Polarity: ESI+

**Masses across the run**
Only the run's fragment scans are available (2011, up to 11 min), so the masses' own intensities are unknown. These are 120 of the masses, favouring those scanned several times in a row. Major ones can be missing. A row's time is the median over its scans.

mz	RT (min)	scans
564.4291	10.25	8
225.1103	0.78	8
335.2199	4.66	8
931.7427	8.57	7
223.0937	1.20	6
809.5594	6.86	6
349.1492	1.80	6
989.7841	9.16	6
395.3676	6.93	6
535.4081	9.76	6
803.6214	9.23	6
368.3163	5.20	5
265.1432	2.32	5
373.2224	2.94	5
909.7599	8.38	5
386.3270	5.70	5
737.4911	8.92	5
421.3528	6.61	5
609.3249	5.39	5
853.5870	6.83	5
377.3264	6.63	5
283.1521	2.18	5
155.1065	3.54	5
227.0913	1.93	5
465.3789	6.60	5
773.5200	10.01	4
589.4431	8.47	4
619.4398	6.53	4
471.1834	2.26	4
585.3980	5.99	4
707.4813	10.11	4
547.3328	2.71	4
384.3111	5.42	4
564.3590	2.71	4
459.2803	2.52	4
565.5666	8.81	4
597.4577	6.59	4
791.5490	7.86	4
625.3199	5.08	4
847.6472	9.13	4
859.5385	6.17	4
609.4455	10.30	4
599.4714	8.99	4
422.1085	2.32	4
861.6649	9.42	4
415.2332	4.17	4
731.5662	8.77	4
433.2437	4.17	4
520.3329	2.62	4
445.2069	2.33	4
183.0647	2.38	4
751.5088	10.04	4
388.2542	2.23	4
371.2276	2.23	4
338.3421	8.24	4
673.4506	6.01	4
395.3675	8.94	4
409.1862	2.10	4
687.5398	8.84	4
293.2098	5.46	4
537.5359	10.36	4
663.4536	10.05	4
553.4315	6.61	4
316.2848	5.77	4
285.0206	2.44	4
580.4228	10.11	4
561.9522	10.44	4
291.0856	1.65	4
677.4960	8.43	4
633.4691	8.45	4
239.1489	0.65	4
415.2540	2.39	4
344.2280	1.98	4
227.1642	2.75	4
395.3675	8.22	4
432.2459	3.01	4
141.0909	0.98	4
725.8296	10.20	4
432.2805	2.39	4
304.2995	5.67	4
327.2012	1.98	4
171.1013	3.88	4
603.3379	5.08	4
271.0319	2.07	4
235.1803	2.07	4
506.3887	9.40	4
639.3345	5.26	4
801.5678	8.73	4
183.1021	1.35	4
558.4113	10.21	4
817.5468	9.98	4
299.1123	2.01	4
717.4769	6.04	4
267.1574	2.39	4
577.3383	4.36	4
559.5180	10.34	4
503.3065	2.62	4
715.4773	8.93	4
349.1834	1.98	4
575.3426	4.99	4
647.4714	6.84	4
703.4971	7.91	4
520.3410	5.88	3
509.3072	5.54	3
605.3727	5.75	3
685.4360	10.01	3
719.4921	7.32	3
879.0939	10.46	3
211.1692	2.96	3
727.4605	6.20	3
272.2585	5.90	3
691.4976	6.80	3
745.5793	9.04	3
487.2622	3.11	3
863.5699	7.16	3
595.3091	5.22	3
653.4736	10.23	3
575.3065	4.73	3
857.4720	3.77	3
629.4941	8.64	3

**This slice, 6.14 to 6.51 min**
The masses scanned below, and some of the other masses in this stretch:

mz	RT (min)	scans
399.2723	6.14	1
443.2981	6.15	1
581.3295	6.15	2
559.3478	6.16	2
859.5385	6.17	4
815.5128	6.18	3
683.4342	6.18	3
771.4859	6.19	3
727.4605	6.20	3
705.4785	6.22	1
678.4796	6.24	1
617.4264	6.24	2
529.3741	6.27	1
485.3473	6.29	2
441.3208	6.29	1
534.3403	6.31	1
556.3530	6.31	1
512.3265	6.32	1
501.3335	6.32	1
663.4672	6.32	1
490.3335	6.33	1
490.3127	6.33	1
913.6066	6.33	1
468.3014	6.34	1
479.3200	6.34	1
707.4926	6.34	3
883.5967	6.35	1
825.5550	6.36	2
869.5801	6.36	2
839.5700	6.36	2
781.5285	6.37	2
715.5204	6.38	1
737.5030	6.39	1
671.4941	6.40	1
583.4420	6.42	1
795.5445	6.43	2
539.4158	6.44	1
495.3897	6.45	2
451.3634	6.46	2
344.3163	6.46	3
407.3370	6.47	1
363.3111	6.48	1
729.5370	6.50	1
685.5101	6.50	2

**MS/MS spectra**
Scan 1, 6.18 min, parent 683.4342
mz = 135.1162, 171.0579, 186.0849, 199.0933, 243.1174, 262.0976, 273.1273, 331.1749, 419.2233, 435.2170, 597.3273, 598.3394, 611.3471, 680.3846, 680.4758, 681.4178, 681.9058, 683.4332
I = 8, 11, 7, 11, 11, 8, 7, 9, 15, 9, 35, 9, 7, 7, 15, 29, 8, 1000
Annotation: Best ion formula, uncertain: C35H64NaO11+. This ion alone may not settle the call.

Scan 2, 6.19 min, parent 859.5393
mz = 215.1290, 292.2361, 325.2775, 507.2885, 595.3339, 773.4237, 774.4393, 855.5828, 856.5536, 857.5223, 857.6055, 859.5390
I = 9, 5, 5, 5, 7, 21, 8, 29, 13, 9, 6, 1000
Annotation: Best ion formula, uncertain: C43H80NaO15+. This scan alone may not settle the call.

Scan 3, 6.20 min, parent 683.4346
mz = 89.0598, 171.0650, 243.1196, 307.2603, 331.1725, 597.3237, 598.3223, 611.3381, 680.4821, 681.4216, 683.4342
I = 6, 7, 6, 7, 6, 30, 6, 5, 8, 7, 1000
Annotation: [M+H]+ of C37H62O11; best candidate, uncertain: Dereplicator Identification - 26-deoxylaidlomycin, CCC(=O)OC(C(C)C(=O)O)C(C)C1OC2(CCC(C)(C3CCC(C)(C4OC(C5OC(C)(O)C(C)CC5C)CC4C)O3)O2)CC(O)C1C. This scan alone may not settle the call.
Peak formulas, by exact mass:
- 683.4342: precursor
- 611.3381: C32H51O11+
- 597.3237: C31H49O11+
- 171.0650: C8H11O4+
Ranked candidates for C37H62O11 [M+H]+:
- 0.63 Dereplicator Identification - 26-deoxylaidlomycin, CCC(=O)OC(C(C)C(=O)O)C(C)C1OC2(CCC(C)(C3CCC(C)(C4OC(C5OC(C)(O)C(C)CC5C)CC4C)O3)O2)CC(O)C1C
- 0.37 something else

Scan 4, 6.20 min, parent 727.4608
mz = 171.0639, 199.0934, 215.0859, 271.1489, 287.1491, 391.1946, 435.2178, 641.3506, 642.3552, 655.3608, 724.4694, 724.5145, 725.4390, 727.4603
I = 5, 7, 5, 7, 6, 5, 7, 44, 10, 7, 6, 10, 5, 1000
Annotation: Best ion formula, uncertain: C39H67O12+. This scan alone may not settle the call.
Peak formulas, by exact mass:
- 727.4603: precursor
- 641.3506: C33H53O12+
- 391.1946: C18H31O9+
- 287.1491: C14H23O6+
- 271.1489: C21H19+
- 215.0859: C17H11+
- 171.0639: C8H11O4+

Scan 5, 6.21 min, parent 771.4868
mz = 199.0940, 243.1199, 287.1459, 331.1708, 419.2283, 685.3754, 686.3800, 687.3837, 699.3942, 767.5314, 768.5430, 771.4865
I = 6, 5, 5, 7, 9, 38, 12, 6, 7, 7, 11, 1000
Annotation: Best ion formula, uncertain: C41H71O13+. This scan alone may not settle the call.

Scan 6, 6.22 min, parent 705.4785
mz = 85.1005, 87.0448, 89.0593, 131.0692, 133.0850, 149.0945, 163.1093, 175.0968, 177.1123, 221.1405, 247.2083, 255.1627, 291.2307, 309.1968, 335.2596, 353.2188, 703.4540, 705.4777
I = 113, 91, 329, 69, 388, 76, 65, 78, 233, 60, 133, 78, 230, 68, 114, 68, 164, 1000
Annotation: [M+H]+ of C37H68O12; best candidate, uncertain: CCCCCCCCCc1ccc(OCCOCCOCCOCCOCCOCCOCCOCCOCCOCCOCCO)cc1. This scan alone may not settle the call.
Peak formulas, by exact mass:
- 705.4777: precursor
- 291.2307: C19H31O2+
- 177.1123: C8H17O4+
- 175.0968: C8H15O4+
- 133.0850: C6H13O3+
- 131.0692: C6H11O3+
- 89.0593: C4H9O2+
- 87.0448: C4H7O2+
- 85.1005: C6H13+
Ranked candidates for C37H68O12 [M+H]+:
- 0.65 CCCCCCCCCc1ccc(OCCOCCOCCOCCOCCOCCOCCOCCOCCOCCOCCO)cc1
- 0.03 CCCCCC(C)(CC)c1ccc(OCCOCCOCCOCCOCCOCCOCCOCCOCCOCCOCCO)cc1
- 0.32 something else

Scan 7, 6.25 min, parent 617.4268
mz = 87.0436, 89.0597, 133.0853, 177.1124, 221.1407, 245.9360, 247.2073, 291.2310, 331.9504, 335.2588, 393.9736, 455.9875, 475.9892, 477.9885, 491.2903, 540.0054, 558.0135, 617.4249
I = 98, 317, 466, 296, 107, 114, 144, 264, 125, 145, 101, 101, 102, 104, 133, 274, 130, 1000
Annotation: [M+H]+ of C33H60O10: Nonoxynol-9, CCCCCCCCCc1ccc(OCCOCCOCCOCCOCCOCCOCCOCCOCCO)cc1, or an isomer much like it.

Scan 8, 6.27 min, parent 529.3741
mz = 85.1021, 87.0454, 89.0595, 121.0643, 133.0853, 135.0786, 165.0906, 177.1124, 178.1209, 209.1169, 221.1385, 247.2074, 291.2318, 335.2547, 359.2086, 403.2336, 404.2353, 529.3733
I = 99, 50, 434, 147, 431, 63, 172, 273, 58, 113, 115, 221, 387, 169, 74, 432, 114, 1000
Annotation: Ion C29H53O8+, likely [M+H]+ of C29H52O8; structure open.
Peak formulas, by exact mass:
- 529.3733: precursor
- 403.2336: C20H35O8+
- 291.2318: C19H31O2+
- 209.1169: C12H17O3+
- 165.0906: C10H13O2+
- 121.0643: C8H9O+
Ranked candidates for C29H52O8 [M+H]+:
- 0.09 CCCCCCC(C)(C)c1ccc(OCCOCCOCCOCCOCCOCCOCCO)cc1
- 0.08 CCCCCCCCCc1ccc(OCCOCCOCCOCCOCCOCCOCCO)cc1
- 0.83 something else

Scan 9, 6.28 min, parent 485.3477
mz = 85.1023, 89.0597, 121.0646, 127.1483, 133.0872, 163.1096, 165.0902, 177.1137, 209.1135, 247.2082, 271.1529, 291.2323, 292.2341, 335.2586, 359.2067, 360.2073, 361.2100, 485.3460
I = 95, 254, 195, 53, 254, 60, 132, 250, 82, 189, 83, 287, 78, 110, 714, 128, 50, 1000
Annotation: Tentatively CCCCCCCCCc1ccc(OCCOCCOCCOCCOCCOCCO)cc1 or a related isomer (C27H48O7, [M+H]+). Class: Benzene and substituted derivatives.
Peak formulas, by exact mass:
- 359.2067: C18H31O7+
- 335.2586: C21H35O3+
- 291.2323: C19H31O2+
- 271.1529: C14H23O5+
- 165.0902: C10H13O2+
- 127.1483: C9H19+
- 121.0646: C8H9O+
Ranked candidates for C27H48O7 [M+H]+:
- 0.11 CCCCCCCCCc1ccc(OCCOCCOCCOCCOCCOCCO)cc1
- 0.11 CCCCCCC(C)(C)c1ccc(OCCOCCOCCOCCOCCOCCO)cc1
- 0.78 something else

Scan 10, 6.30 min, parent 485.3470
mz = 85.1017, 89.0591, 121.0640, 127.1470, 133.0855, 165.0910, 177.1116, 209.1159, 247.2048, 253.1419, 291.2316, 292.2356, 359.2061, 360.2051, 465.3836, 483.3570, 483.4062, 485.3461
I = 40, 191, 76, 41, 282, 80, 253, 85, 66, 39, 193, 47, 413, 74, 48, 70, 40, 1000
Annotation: Ion C27H49O7+, likely [M+H]+ of C27H48O7; structure open. Class: Benzene and substituted derivatives.
Peak formulas, by exact mass:
- 485.3461: precursor
- 359.2061: C18H31O7+
- 291.2316: C19H31O2+
- 253.1419: C14H21O4+
- 247.2048: C17H27O+
- 209.1159: C12H17O3+
- 165.0910: C10H13O2+
- 127.1470: C9H19+
- 121.0640: C8H9O+
- 85.1017: C6H13+
Ranked candidates for C27H48O7 [M+H]+:
- 0.26 CCCCCCC(C)(C)c1ccc(OCCOCCOCCOCCOCCOCCO)cc1
- 0.05 CCCCCCCCCc1ccc(OCCOCCOCCOCCOCCOCCO)cc1
- 0.69 something else

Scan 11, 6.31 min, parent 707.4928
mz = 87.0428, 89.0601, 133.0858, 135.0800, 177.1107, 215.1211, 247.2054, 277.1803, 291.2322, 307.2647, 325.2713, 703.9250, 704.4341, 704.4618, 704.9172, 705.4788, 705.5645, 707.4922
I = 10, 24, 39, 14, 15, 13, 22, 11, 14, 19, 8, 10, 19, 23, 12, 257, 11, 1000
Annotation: Best ion formula, uncertain: C46H69NaO2P+. This scan alone may not settle the call.

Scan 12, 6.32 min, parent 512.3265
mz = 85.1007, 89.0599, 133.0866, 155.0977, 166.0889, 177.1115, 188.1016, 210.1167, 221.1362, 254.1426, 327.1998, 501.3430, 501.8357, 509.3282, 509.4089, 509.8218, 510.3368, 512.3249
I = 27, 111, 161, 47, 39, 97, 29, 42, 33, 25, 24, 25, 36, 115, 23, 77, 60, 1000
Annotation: Small ions: 89.0599 C4H9O2+, 85.1007 C6H13+. Possible markers: 89.0599 (polyethylene glycol unit). No formula scored well. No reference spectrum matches.

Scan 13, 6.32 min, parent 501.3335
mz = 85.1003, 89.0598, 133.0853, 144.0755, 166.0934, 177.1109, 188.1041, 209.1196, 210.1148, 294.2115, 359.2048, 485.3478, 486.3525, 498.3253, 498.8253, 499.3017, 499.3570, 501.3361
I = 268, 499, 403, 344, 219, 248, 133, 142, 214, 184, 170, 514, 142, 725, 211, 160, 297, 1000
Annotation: Small ions: 89.0598 C4H9O2+, 85.1003 C6H13+. Possible markers: 89.0598 (polyethylene glycol unit). No formula scored well. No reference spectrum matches.

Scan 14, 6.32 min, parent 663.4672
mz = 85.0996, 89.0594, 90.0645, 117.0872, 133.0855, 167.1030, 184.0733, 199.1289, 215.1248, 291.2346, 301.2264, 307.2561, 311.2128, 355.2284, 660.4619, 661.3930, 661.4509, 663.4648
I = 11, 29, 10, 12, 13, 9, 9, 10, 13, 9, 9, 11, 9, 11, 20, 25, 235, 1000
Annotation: Best ion formula, uncertain: C33H68NaO11+. This ion alone may not settle the call.

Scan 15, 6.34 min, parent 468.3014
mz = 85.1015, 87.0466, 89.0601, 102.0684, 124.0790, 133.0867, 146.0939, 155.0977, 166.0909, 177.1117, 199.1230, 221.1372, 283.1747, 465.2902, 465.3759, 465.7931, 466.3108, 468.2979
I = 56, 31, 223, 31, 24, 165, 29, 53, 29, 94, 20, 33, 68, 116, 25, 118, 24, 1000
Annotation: Small ions: 89.0601 C4H9O2+, 85.1015 C6H13+. Possible markers: 89.0601 (polyethylene glycol unit). No formula scored well. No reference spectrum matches.

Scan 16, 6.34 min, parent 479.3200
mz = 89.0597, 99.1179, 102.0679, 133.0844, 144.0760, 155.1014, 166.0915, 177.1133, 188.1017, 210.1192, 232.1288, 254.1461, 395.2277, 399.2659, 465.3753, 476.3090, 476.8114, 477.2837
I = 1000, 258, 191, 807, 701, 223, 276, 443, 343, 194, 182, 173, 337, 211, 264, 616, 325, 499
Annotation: Small ions: 144.0760 C5H10N3O2+, 89.0597 C4H9O2+. Possible markers: 89.0597 (polyethylene glycol unit). No formula scored well. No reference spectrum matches.

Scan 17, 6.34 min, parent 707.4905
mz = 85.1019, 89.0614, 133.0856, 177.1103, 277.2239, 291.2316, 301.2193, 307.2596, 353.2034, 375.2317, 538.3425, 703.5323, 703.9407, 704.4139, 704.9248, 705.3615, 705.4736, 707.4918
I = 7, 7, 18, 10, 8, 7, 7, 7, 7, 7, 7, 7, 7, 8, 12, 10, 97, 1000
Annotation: Best ion formula, uncertain: C46H69NaO2P+. This scan alone may not settle the call.

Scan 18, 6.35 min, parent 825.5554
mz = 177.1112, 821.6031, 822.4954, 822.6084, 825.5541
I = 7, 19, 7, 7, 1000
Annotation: Best ion formula, uncertain: C40H82NaO15+. This ion alone may not settle the call.

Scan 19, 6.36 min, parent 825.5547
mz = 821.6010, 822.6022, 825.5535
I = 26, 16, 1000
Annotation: Best ion formula, uncertain: C40H82NaO15+. This ion alone may not settle the call.

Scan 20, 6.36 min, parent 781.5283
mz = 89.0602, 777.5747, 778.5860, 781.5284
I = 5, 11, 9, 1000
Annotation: Best ion formula, uncertain: C38H78NaO14+. This ion alone may not settle the call.

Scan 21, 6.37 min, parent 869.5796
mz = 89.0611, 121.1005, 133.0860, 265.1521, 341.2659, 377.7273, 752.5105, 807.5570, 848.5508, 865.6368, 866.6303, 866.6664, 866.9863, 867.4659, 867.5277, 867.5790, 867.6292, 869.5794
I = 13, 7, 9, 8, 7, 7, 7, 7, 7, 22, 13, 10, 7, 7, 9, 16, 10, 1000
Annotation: Best ion formula, uncertain: C42H86NaO16+. This ion alone may not settle the call.

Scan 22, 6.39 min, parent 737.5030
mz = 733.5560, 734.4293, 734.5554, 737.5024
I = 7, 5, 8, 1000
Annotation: Best ion formula, uncertain: C36H74NaO13+. This scan alone may not settle the call.

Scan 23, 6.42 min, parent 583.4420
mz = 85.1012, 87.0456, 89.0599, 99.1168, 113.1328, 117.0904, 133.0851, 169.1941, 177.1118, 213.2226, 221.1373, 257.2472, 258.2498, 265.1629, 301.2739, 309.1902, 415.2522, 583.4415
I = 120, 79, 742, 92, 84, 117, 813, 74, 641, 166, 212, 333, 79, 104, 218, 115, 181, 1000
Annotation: Tentatively Polidocanol, CCCCCCCCCCCCOCCOCCOCCOCCOCCOCCOCCOCCOCCO or a related isomer (C30H62O10, [M+H]+). Class: Organooxygen compounds.
Peak formulas, by exact mass:
- 583.4415: precursor
- 415.2522: C18H39O10+
- 309.1902: C14H29O7+
- 301.2739: C18H37O3+
- 265.1629: C12H25O6+
- 257.2472: C16H33O2+
- 221.1373: C10H21O5+
- 177.1118: C8H17O4+
- 169.1941: C12H25+
- 133.0851: C6H13O3+
- 117.0904: C6H13O2+
- 113.1328: C8H17+
- 99.1168: C7H15+
- 89.0599: C4H9O2+
- 85.1012: C6H13+

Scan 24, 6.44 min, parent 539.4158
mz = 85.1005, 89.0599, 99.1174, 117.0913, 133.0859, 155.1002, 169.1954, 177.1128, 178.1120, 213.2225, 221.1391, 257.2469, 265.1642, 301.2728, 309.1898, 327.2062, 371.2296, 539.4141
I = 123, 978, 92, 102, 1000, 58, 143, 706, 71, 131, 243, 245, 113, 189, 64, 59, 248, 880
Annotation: Tentatively Octaethylene glycol monododecyl ether, CCCCCCCCCCCCOCCOCCOCCOCCOCCOCCOCCOCCO or a related isomer (C28H58O9, [M+H]+). Class: Organooxygen compounds.
Peak formulas, by exact mass:
- 539.4141: precursor
- 309.1898: C14H29O7+
- 301.2728: C18H37O3+
- 265.1642: C12H25O6+
- 257.2469: C16H33O2+
- 221.1391: C10H21O5+
- 169.1954: C12H25+
- 133.0859: C6H13O3+
- 117.0913: C6H13O2+
- 99.1174: C7H15+
- 89.0599: C4H9O2+
- 85.1005: C6H13+

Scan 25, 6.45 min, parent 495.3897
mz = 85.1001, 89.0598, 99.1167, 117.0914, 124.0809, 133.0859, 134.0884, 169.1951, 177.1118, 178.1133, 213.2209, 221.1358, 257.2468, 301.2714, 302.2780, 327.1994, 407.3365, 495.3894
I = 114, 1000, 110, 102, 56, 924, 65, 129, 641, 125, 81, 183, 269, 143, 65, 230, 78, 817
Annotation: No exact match. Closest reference: Laureth-5, CCCCCCCCCCCCOCCOCCOCCOCCOCCO ([M+H]+ 407.3367), shifted by +88.0524 (+C4H8O2). Likely C26H54O8, observed as [M+H]+. Treat the relationship as a lead only.
Peak formulas, by exact mass:
- 495.3894: precursor
- 407.3365: C22H47O6+
- 327.1994: C14H31O8+
- 257.2468: C16H33O2+
- 177.1118: C8H17O4+
- 169.1951: C12H25+
- 133.0859: C6H13O3+
- 117.0914: C6H13O2+
- 99.1167: C7H15+
- 89.0598: C4H9O2+
- 85.1001: C6H13+

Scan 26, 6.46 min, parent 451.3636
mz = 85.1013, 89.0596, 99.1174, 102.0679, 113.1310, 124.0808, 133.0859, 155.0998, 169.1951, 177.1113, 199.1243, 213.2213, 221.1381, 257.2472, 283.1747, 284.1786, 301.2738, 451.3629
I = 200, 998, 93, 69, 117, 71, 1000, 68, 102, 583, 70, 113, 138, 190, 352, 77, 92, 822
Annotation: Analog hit: Laureth-5 | CCCCCCCCCCCCOCCOCCOCCOCCOCCO | [M+H]+ | delta +44.0262 | +C2H4O. Ion C24H51O7+, neutral C24H50O7. The scaffold is a hypothesis.
Peak formulas, by exact mass:
- 451.3629: precursor
- 283.1747: C12H27O7+
- 213.2213: C14H29O+
- 169.1951: C12H25+
- 99.1174: C7H15+
- 85.1013: C6H13+

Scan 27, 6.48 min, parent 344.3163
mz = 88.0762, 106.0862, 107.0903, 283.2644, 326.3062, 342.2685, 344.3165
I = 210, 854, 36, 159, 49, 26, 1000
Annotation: Likely N,N-bis(2-hydroxyethyl)hexadecanamide, CCCCCCCCCCCCCCCC(=O)N(CCO)CCO or a close isomer (C20H41NO3, [M+H]+). Class: Fatty Acyls.
Peak formulas, by exact mass:
- 344.3165: precursor
- 326.3062: C20H40NO2+
- 106.0862: C4H12NO2+
- 88.0762: C4H10NO+

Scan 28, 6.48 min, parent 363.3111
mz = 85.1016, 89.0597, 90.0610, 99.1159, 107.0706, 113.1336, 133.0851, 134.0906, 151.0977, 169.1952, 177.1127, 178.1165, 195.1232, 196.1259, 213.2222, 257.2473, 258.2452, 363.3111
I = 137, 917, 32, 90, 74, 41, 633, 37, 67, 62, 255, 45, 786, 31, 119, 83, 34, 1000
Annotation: Tentatively 3,6,9,12-Tetraoxatetracosan-1-ol, CCCCCCCCCCCCOCCOCCOCCOCCO or a related isomer (C20H42O5, [M+H]+). Class: Organooxygen compounds.
Peak formulas, by exact mass:
- 363.3111: precursor
- 257.2473: C16H33O2+
- 195.1232: C8H19O5+
- 169.1952: C12H25+
- 107.0706: C4H11O3+
- 99.1159: C7H15+
- 85.1016: C6H13+
Ranked candidates for C20H42O5 [M+H]+:
- 0.41 3,6,9,12-Tetraoxatetracosan-1-ol, CCCCCCCCCCCCOCCOCCOCCOCCO
- 0.59 something else

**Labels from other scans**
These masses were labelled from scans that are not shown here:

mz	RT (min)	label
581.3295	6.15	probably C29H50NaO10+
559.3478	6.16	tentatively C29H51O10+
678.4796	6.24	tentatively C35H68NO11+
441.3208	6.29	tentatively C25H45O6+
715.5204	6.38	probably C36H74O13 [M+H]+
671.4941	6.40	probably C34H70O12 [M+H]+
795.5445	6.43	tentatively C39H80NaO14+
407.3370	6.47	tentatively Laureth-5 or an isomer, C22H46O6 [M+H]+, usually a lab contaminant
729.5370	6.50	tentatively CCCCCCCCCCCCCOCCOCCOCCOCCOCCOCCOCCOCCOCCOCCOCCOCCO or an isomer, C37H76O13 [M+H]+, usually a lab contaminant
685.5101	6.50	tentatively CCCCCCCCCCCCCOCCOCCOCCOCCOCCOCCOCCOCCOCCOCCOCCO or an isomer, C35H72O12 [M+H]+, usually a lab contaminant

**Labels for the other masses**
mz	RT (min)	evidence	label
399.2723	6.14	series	probably an ethoxylated polymer, in a series with steps of C2H4O
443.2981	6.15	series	probably an ethoxylated polymer, in a series with steps of C2H4O
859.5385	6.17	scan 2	tentatively C43H80NaO15+, in a PEG-type series, so probably a contaminant
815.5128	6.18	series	probably an ethoxylated polymer, in a series with steps of C2H4O
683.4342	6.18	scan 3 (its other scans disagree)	tentatively Dereplicator Identification - 26-deoxylaidlomycin, C37H62O11 [M+H]+, though it lies in a PEG-type series
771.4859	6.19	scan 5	tentatively C41H71O13+, in a PEG-type series, so probably a contaminant
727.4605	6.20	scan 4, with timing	tentatively C39H67O12+, though it may just be [M+Na]+ of the molecule that gives 705.4785 (C37H68O12), usually a lab contaminant
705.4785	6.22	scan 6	tentatively CCCCCCCCCc1ccc(OCCOCCOCCOCCOCCOCCOCCOCCOCCOCCOCCO)cc1, C37H68O12 [M+H]+, usually a lab contaminant
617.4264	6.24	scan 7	likely Nonoxynol-9 or an isomer, C33H60O10 [M+H]+, usually a lab contaminant
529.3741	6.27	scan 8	probably C29H52O8 [M+H]+
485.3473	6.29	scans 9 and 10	tentatively CCCCCCCCCc1ccc(OCCOCCOCCOCCOCCOCCO)cc1 or an isomer, C27H48O7 [M+H]+, usually a lab contaminant
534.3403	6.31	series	probably an ethoxylated polymer, in a series with steps of C2H4O
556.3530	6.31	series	probably an ethoxylated polymer, in a series with steps of C2H4O
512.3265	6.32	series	probably an ethoxylated polymer, in a series with steps of C2H4O
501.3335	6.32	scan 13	not assigned
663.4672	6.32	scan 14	tentatively C33H68NaO11+
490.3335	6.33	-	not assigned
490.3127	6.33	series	probably an ethoxylated polymer, in a series with steps of C2H4O
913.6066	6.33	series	probably an ethoxylated polymer, in a series with steps of C2H4O
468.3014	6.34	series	probably an ethoxylated polymer, in a series with steps of C2H4O
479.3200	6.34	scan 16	not assigned
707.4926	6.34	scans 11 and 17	tentatively C46H69NaO2P+
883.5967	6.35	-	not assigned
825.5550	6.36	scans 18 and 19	tentatively C40H82NaO15+, in a PEG-type series, so probably a contaminant
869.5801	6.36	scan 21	tentatively C42H86NaO16+, in a PEG-type series, so probably a contaminant
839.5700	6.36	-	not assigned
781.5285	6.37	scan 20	tentatively C38H78NaO14+, in a PEG-type series, so probably a contaminant
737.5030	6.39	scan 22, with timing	probably [M+Na]+ of the molecule that gives 715.5204 (C36H74O13)
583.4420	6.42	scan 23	tentatively Polidocanol or an isomer, C30H62O10 [M+H]+, usually a lab contaminant
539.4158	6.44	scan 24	tentatively Octaethylene glycol monododecyl ether or an isomer, C28H58O9 [M+H]+, usually a lab contaminant
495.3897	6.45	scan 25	probably C26H54O8 [M+H]+, in a PEG-type series, so probably a contaminant
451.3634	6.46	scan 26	probably C24H50O7 [M+H]+, in a PEG-type series, so probably a contaminant
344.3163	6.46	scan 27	likely N,N-bis(2-hydroxyethyl)hexadecanamide or an isomer, C20H41NO3 [M+H]+, usually a lab contaminant
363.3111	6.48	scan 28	tentatively 3,6,9,12-Tetraoxatetracosan-1-ol or an isomer, C20H42O5 [M+H]+, usually a lab contaminant

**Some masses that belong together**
- At 6.38 min, 2 masses probably come from one molecule, C36H74O13: 715.5204 [M+H]+ and 737.5030 [M+Na]+.